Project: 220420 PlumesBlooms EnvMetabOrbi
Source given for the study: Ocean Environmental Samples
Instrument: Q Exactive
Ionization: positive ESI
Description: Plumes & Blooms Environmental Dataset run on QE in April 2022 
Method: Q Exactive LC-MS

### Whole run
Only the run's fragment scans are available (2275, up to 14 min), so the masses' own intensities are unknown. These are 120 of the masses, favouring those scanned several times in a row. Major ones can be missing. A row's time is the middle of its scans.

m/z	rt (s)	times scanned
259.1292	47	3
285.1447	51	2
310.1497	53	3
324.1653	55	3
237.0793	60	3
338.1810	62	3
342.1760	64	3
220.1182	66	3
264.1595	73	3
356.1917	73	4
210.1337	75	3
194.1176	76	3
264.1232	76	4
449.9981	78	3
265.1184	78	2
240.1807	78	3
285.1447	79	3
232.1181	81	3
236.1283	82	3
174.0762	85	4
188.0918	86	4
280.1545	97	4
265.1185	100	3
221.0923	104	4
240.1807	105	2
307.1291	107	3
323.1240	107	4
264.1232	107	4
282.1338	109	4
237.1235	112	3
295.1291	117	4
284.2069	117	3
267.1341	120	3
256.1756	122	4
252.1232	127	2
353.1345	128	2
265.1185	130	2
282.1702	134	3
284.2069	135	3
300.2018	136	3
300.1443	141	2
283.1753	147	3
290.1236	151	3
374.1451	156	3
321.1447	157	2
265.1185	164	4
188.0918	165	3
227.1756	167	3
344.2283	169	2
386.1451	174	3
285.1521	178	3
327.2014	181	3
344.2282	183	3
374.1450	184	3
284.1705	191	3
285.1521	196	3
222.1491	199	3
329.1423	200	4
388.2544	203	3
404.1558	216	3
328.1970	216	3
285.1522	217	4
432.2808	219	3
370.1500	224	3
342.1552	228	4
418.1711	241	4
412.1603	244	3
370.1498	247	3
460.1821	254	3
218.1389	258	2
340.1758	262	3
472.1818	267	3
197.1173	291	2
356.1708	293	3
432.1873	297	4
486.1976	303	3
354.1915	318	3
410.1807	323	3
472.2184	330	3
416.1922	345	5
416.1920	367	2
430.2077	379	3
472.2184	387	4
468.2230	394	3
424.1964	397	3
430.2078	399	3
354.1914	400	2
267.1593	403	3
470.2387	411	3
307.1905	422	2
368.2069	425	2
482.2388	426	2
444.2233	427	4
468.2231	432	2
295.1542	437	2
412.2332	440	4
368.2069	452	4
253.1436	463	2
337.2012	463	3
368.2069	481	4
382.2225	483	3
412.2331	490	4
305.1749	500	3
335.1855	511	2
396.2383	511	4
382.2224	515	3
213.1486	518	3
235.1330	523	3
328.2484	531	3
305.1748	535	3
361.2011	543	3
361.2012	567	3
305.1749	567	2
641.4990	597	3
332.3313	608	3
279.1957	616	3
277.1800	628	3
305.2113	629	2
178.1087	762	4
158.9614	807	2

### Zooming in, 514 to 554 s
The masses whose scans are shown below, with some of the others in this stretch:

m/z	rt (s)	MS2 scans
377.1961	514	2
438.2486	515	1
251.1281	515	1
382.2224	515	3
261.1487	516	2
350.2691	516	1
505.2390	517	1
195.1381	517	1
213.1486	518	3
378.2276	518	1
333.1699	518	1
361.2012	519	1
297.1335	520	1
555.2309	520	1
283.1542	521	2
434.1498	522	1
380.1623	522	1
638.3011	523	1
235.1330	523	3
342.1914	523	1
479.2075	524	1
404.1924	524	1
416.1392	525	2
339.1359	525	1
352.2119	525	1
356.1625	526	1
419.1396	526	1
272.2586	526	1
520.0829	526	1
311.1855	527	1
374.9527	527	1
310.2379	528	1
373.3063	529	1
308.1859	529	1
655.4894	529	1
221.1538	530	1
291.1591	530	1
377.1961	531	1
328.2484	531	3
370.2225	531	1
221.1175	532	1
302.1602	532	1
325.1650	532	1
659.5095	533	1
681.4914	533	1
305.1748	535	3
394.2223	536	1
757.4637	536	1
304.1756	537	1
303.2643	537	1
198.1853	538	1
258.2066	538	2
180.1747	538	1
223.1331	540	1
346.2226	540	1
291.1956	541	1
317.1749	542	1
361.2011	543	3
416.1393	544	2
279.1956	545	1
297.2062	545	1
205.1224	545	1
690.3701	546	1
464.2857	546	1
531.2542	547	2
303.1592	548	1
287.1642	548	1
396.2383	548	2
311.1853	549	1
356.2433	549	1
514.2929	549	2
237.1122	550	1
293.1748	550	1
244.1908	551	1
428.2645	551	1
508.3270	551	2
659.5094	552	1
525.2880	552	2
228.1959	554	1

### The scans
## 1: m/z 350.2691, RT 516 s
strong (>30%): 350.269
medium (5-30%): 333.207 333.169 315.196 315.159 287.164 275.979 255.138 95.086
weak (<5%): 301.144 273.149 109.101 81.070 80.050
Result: Tentative composition C21H36NO3+.

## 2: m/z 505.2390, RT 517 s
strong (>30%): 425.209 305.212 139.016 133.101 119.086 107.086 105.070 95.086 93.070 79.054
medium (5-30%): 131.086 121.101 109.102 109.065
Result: Fragments with one fitting formula: 131.086 C10H11+, 121.101 C9H13+, 119.086 C9H11+, 109.102 C8H13+, 109.065 C7H9O+, 107.086 C8H11+, 105.070 C8H9+, 95.086 C7H11+, 93.070 C7H9+, 79.054 C6H7+.

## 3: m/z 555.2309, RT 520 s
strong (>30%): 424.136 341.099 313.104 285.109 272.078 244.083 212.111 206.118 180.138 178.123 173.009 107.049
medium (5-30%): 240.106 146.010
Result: Tentatively CC=C1NC(=O)C2CCSSCCC=CC(CC(=O)NC(C(C)C)C(=O)N2)OC(=O)C(C(C)C)NC1=O or a related isomer (C25H38N4O6S2, [M+H]+). (p = 0.51).
Annotated peaks:
  107.049: C7H7O+
  178.123: C11H16NO+
  180.138: C11H18NO+
  206.118: C12H16NO2+
  212.111: C11H18NOS+
  240.106: C12H18NO2S+
  272.078: C12H18NO2S2+
  341.099: C15H21N2O3S2+
  424.136: C19H26N3O4S2+

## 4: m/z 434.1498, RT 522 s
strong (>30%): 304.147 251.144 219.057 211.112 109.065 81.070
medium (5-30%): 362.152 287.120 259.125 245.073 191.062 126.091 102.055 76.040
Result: Tentative composition C20H30Cl2NO5+. This ion alone may not settle the call. (p = 0.71).
Annotated peaks:
  76.040: C2H6NO2+
  81.070: C6H9+
  102.055: C4H8NO2+
  109.065: C7H9O+
  126.091: C7H12NO+
  191.062: C12H12Cl+
  211.112: C15H15O+
  219.057: C13H12ClO+
  245.073: C12H17Cl2N+•
  251.144: C18H19O+
  259.125: C17H20Cl+
  287.120: C18H20ClO+
  304.147: C18H23ClNO+
  362.152: C20H25ClNO3+

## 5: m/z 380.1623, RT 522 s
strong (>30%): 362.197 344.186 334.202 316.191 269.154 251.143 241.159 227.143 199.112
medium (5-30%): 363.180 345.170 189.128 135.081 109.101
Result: Precursor loses HCl to 344.186. Fragments with one fitting formula: 135.081 C9H11O+, 109.101 C8H13+.

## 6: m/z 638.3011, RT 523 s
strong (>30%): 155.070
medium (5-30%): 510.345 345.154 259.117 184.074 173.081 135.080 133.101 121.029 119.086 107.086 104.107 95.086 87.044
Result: Tentative composition C28H48NO15+. (p = 0.56).
Annotated peaks:
  87.044: C4H7O2+
  95.086: C7H11+
  104.107: C5H14NO+
  107.086: C8H11+
  119.086: C9H11+
  121.029: C7H5O2+
  135.080: C9H11O+
  155.070: C8H11O3+
  173.081: C8H13O4+
  259.117: C12H19O6+
  345.154: C16H25O8+

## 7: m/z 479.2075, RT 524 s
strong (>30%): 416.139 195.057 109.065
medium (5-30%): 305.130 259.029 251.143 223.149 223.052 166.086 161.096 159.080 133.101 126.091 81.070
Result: Fragments with one fitting formula: 166.086 C9H12NO2+, 126.091 C7H12NO+, 109.065 C7H9O+, 81.070 C6H9+.

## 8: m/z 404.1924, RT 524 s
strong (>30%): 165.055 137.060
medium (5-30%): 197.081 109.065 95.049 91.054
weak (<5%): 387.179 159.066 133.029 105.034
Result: Tentative composition C18H30NO9+. (p = 0.56).
Annotated peaks:
  91.054: C7H7+
  95.049: C6H7O+
  109.065: C7H9O+
  133.029: C8H5O2+
  137.060: C8H9O2+
  165.055: C9H9O3+
  197.081: C10H13O4+

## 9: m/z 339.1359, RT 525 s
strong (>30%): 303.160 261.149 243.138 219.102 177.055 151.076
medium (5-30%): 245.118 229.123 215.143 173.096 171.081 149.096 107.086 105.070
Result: Tentative composition C18H24ClO4+. This ion alone may not settle the call. (p = 0.71).
Annotated peaks:
  105.070: C8H9+
  107.086: C8H11+
  149.096: C10H13O+
  151.076: C9H11O2+
  171.081: C12H11O+
  173.096: C12H13O+
  177.055: C10H9O3+
  215.143: C15H19O+
  219.102: C13H15O3+
  229.123: C15H17O2+
  243.138: C16H19O2+
  245.118: C15H17O3+
  261.149: C16H21O3+
  303.160: C18H23O4+

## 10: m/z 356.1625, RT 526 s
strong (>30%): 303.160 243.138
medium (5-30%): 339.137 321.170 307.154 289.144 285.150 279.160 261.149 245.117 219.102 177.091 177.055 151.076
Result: Reads as calcium adduct ion (CaC15H28N2O5+). (p = 0.64)

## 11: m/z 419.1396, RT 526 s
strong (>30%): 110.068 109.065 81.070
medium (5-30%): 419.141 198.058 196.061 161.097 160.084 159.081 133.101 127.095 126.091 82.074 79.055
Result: Fragments with one fitting formula: 126.091 C7H12NO+, 109.065 C7H9O+, 81.070 C6H9+, 79.055 C6H7+.

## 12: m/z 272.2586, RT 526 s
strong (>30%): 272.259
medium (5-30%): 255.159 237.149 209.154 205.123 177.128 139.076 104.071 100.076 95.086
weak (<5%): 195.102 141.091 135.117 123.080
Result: Ion C16H34NO2+, likely [M+H]+ of C16H33NO2; structure open.

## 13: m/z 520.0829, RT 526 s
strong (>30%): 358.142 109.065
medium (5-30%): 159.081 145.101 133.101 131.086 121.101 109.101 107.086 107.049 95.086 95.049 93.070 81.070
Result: Fragments with one fitting formula: 131.086 C10H11+, 121.101 C9H13+, 109.101 C8H13+, 109.065 C7H9O+, 107.086 C8H11+, 107.049 C7H7O+, 95.086 C7H11+, 95.049 C6H7O+, 93.070 C7H9+, 81.070 C6H9+.

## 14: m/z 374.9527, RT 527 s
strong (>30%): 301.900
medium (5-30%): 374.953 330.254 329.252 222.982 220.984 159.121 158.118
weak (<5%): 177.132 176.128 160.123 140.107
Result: Formula candidates: C16H9BrClN2O2+, score 0.26. Fragments with one fitting formula: 158.118 C8H16NO2+.

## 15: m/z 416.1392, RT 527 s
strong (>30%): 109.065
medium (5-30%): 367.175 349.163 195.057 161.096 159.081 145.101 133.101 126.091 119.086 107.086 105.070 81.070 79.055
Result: Tentative composition C20H28Cl2NO4+. A better scan would help confirm this. (p = 0.74).
Annotated peaks:
  79.055: C6H7+
  81.070: C6H9+
  105.070: C8H9+
  107.086: C8H11+
  109.065: C7H9O+
  119.086: C9H11+
  126.091: C7H12NO+
  159.081: C11H11O+
  161.096: C11H13O+
  195.057: C11H12ClO+

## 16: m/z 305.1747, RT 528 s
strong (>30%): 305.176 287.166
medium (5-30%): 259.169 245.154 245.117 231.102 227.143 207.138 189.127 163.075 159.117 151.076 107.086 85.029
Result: Composition C18H25O4+; not identified further. (p = 1.00).
Annotated peaks:
  85.029: C4H5O2+
  107.086: C8H11+
  151.076: C9H11O2+
  159.117: C12H15+
  163.075: C10H11O2+
  189.127: C13H17O+
  207.138: C13H19O2+
  227.143: C16H19O+
  231.102: C14H15O3+
  245.117: C15H17O3+
  245.154: C16H21O2+
  259.169: C17H23O2+
  305.176: precursor

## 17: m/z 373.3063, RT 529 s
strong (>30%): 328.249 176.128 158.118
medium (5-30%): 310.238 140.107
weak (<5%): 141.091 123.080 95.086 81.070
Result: Tentative composition C20H41N2O4+. (p = 0.71).
Annotated peaks:
  95.086: C7H11+
  140.107: C8H14NO+
  158.118: C8H16NO2+
  176.128: C8H18NO3+
  310.238: C18H32NO3+
  328.249: C18H34NO4+

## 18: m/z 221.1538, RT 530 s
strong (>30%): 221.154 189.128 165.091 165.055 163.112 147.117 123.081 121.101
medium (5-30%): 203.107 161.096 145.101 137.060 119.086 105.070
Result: Composition C14H21O2+; not identified further. (p = 1.00).
Annotated peaks:
  105.070: C8H9+
  119.086: C9H11+
  121.101: C9H13+
  123.081: C8H11O+
  137.060: C8H9O2+
  147.117: C11H15+
  161.096: C11H13O+
  163.112: C11H15O+
  165.091: C10H13O2+
  189.128: C13H17O+
  221.154: precursor

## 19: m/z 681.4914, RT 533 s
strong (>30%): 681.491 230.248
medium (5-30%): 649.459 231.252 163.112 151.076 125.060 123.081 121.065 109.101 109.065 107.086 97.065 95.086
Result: Fragments with one fitting formula: 163.112 C11H15O+, 151.076 C9H11O2+, 125.060 C7H9O2+, 123.081 C8H11O+, 121.065 C8H9O+, 109.101 C8H13+, 109.065 C7H9O+, 107.086 C8H11+, 97.065 C6H9O+, 95.086 C7H11+.

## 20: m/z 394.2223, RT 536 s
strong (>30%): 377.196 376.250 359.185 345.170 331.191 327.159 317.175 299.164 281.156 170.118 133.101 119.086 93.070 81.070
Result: Composition C21H32NO6+; not identified further. (p = 1.00).
Annotated peaks:
  81.070: C6H9+
  93.070: C7H9+
  119.086: C9H11+
  170.118: C9H16NO2+
  299.164: C19H23O3+
  317.175: C19H25O4+
  327.159: C20H23O4+
  331.191: C20H27O4+
  345.170: C20H25O5+
  359.185: C21H27O5+
  377.196: C21H29O6+

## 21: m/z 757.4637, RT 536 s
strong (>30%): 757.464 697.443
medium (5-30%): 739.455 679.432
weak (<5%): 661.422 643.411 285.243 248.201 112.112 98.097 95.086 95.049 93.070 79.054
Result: Ion C42H65N2O10+, likely [M+H]+ of C42H64N2O10; structure open. (p = 0.72).
Annotated peaks:
  112.112: C7H14N+
  248.201: C16H26NO+
  643.411: C40H55N2O5+
  661.422: C40H57N2O6+
  679.432: C40H59N2O7+
  697.443: C40H61N2O8+
  739.455: C42H63N2O9+
  757.464: precursor
Candidates for C42H64N2O10 [M+H]+, with the chance of each:
  CNCCNCC1(O)C2OC(=O)C=C2C2C(CC3(O)C2(C)CCC2C3(O)CC3CC(C(C)C4CCCC4)CCC4C(O)CCC2(C=O)C34OC(C)=O)C1O (in silico) (5%)
  CNCCNCC1(O)C2OC(=O)C=C2C2C(CC3(OC(C)=O)C2(C)CCC2C3(O)CC3CC(C(C)C4CCCC4)CCC4C(O)CCC2(C=O)C34O)C1O (in silico) (3%)
  CNCCNCC1(O)C2OC(=O)C=C2C2C(CC3(O)C2(C)CCC2C3(O)CC3CC(C(C)C4CCCC4)CCC4C(OC(C)=O)CCC2(C=O)C34O)C1O (in silico) (3%)
  none of these (89%)

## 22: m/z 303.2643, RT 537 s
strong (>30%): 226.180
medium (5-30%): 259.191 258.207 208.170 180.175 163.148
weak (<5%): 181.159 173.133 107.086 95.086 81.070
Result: Tentative composition C16H35N2O3+. (p = 0.60).
Annotated peaks:
  163.148: C12H19+
  208.170: C13H22NO+
  226.180: C13H24NO2+
  258.207: C14H28NO3+

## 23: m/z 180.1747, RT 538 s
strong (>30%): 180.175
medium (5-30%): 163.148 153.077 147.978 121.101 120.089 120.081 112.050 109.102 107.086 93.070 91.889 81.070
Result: Composition C12H22N+; not identified further. Possibly formed in the source.

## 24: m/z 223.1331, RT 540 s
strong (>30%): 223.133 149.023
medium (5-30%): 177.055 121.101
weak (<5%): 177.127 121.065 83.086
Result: Ion C13H19O3+, likely [M+H]+ of C13H18O3; structure open. Some main peaks are unassigned, so the spectrum may be mixed.

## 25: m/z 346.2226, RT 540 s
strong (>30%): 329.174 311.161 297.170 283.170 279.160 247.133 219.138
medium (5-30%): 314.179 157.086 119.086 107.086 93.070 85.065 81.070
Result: Composition C17H32NO6+; not identified further. This ion alone may not settle the call. (p = 0.91).
Annotated peaks:
  81.070: C6H9+
  85.065: C5H9O+
  93.070: C7H9+
  107.086: C8H11+
  119.086: C9H11+
  157.086: C8H13O3+
  219.138: C14H19O2+
  247.133: C15H19O3+
  279.160: C16H23O4+
  297.170: C16H25O5+

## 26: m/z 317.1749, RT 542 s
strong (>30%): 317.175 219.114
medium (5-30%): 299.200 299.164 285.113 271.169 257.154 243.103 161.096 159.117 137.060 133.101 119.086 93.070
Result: Composition C19H25O4+; not identified further. (p = 1.00).
Annotated peaks:
  93.070: C7H9+
  119.086: C9H11+
  137.060: C8H9O2+
  159.117: C12H15+
  161.096: C11H13O+
  243.103: C15H15O3+
  257.154: C17H21O2+
  271.169: C18H23O2+
  299.164: C19H23O3+
  317.175: precursor

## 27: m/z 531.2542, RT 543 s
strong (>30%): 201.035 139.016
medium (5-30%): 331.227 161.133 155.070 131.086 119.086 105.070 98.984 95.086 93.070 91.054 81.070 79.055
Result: Formula candidates: C26H44O7PS+, score 0.10. Fragments with one fitting formula: 161.133 C12H17+, 155.070 C8H11O3+, 131.086 C10H11+, 119.086 C9H11+, 105.070 C8H9+, 95.086 C7H11+, 93.070 C7H9+, 91.054 C7H7+, 81.070 C6H9+, 79.055 C6H7+.

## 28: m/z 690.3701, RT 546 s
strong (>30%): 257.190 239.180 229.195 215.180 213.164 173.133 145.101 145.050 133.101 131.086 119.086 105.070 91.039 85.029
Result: Tentative composition C33H56NO14+.
Annotated peaks:
  85.029: C4H5O2+
  91.039: C3H7O3+
  105.070: C8H9+
  119.086: C9H11+
  131.086: C10H11+
  145.050: C6H9O4+
  173.133: C13H17+
  213.164: C16H21+
  215.180: C16H23+
  229.195: C17H25+
  239.180: C18H23+
  257.190: C18H25O+

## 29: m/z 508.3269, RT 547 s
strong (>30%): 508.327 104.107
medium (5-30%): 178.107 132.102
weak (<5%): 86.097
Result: Likely CCC=CCC=CCC=CCC=CCC=CCC(=O)OCC(O)COC(OCC[N+](C)(C)C)C(=O)[O-] or a close isomer (C28H45NO7, [M+H]+). (p = 0.71).
Annotated peaks:
  86.097: C5H12N+
  104.107: C5H14NO+
  132.102: C6H14NO2+
  178.107: C7H16NO4+
  508.327: precursor

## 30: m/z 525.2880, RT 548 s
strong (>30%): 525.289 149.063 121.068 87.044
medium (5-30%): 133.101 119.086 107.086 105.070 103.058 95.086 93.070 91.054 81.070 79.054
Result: Formula candidates: C28H45O7S+, score 0.80. If right, neutral C28H44O7S, [M+H]+. Assuming C28H45O7S+: assigned ions: 149.063 C6H13O2S+, 121.068 C5H13OS+, 119.086 C9H11+, 107.086 C8H11+, 105.070 C8H9+, 103.058 C5H11S+, 95.086 C7H11+, 93.070 C7H9+, 91.054 C7H7+, 87.044 C4H7O2+, 81.070 C6H9+, 79.054 C6H7+.

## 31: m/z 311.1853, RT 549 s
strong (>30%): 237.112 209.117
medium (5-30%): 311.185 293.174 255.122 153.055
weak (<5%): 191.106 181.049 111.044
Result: Tentative composition C17H27O5+. (p = 0.83).
Annotated peaks:
  111.044: C6H7O2+
  153.055: C8H9O3+
  181.049: C9H9O4+
  191.106: C12H15O2+
  209.117: C12H17O3+
  237.112: C13H17O4+
  255.122: C13H19O5+
  293.174: C17H25O4+
  311.185: precursor

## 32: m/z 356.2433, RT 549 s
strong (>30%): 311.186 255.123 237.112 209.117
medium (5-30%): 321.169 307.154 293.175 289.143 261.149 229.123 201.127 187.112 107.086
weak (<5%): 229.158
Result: Tentative composition C19H34NO5+. (p = 0.76).
Annotated peaks:
  107.086: C8H11+
  187.112: C13H15O+
  209.117: C12H17O3+
  255.123: C13H19O5+
  261.149: C16H21O3+
  293.175: C17H25O4+
  311.186: C17H27O5+

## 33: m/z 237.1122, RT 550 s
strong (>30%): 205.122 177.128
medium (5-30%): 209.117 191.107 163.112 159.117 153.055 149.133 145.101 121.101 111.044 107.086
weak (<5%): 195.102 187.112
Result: Composition C13H17O4+; not identified further.

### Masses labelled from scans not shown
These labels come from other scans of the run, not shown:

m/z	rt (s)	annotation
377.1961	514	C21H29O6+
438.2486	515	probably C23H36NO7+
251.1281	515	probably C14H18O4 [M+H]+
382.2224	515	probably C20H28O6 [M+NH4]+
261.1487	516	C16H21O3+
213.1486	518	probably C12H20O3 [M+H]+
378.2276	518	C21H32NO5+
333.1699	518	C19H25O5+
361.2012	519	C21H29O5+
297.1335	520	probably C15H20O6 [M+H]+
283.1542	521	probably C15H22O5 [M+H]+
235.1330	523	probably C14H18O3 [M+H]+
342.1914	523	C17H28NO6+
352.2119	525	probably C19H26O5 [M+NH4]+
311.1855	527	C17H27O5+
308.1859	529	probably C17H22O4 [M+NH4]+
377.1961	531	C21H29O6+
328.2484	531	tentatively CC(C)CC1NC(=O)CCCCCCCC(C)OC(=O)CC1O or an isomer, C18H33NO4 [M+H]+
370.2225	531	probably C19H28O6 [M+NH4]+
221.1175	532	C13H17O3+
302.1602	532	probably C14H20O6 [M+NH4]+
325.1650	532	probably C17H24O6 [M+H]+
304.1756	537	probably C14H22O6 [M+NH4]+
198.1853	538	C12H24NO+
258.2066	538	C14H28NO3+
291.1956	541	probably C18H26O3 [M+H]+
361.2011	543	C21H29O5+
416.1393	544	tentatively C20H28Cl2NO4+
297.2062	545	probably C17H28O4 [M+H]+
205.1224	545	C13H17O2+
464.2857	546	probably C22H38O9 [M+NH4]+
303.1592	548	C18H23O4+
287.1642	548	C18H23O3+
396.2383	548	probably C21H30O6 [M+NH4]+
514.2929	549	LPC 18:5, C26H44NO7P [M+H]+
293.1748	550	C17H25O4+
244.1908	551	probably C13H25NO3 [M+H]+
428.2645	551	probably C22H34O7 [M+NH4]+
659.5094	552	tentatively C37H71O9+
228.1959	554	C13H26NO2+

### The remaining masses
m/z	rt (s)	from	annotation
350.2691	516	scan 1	tentatively C21H36NO3+
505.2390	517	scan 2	unknown
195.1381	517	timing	probably [M+H-H2O]+ of the molecule that gives 213.1486 (C12H20O3)
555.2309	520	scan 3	tentatively CC=C1NC(=O)C2CCSSCCC=CC(CC(=O)NC(C(C)C)C(=O)N2)OC(=O)C(C(C)C)NC1=O or an isomer, C25H38N4O6S2 [M+H]+
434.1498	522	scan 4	tentatively C20H30Cl2NO5+
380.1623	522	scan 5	unknown
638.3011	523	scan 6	tentatively C28H48NO15+
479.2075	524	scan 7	unknown
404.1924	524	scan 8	tentatively C18H30NO9+
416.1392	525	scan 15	tentatively C20H28Cl2NO4+
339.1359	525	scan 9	tentatively C18H24ClO4+
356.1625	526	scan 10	probably a calcium adduct ion
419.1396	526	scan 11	unknown
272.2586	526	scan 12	probably C16H33NO2 [M+H]+
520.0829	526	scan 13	unknown
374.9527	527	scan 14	unknown
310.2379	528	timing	probably [M+H-H2O]+ of the molecule that gives 328.2484 (tentatively CC(C)CC1NC(=O)CCCCCCCC(C)OC(=O)CC1O or an isomer)
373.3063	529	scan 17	tentatively C20H41N2O4+
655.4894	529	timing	probably [2M+H]+ of the molecule that gives 328.2484 (tentatively CC(C)CC1NC(=O)CCCCCCCC(C)OC(=O)CC1O or an isomer)
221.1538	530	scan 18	C14H21O2+
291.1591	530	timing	probably [M+H]+ of the molecule that gives 308.1859 (C17H22O4)
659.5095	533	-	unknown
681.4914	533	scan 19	unknown
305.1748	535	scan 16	C18H25O4+
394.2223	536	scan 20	C21H32NO6+
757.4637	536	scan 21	probably C42H64N2O10 [M+H]+
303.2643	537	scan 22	tentatively C16H35N2O3+
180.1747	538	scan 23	probably C12H22N+
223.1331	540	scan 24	probably C13H18O3 [M+H]+ (the spectrum may be mixed)
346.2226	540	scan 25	probably C17H32NO6+
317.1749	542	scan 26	C19H25O4+
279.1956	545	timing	probably [M+H-H2O]+ of the molecule that gives 297.2062 (C17H28O4)
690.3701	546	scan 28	tentatively C33H56NO14+
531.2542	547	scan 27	unknown
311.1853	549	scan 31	tentatively C17H27O5+
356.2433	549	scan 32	tentatively C19H34NO5+
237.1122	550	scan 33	probably C13H17O4+
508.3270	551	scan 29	likely CCC=CCC=CCC=CCC=CCC=CCC(=O)OCC(O)COC(OCC[N+](C)(C)C)C(=O)[O-] or an isomer, C28H45NO7 [M+H]+
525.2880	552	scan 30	unknown

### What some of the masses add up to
- At 518 s, 2 masses probably come from one molecule, C12H20O3: 213.1486 [M+H]+ and 195.1381 [M+H-H2O]+.
- At 529 s, 2 masses probably come from one molecule, C17H22O4: 308.1859 [M+NH4]+ and 291.1591 [M+H]+.
- At 531 s, 3 masses probably come from one molecule, tentatively CC(C)CC1NC(=O)CCCCCCCC(C)OC(=O)CC1O or an isomer (C18H33NO4): 328.2484 [M+H]+, 310.2379 [M+H-H2O]+ and 655.4894 [2M+H]+.
- At 545 s, 2 masses probably come from one molecule, C17H28O4: 297.2062 [M+H]+ and 279.1956 [M+H-H2O]+.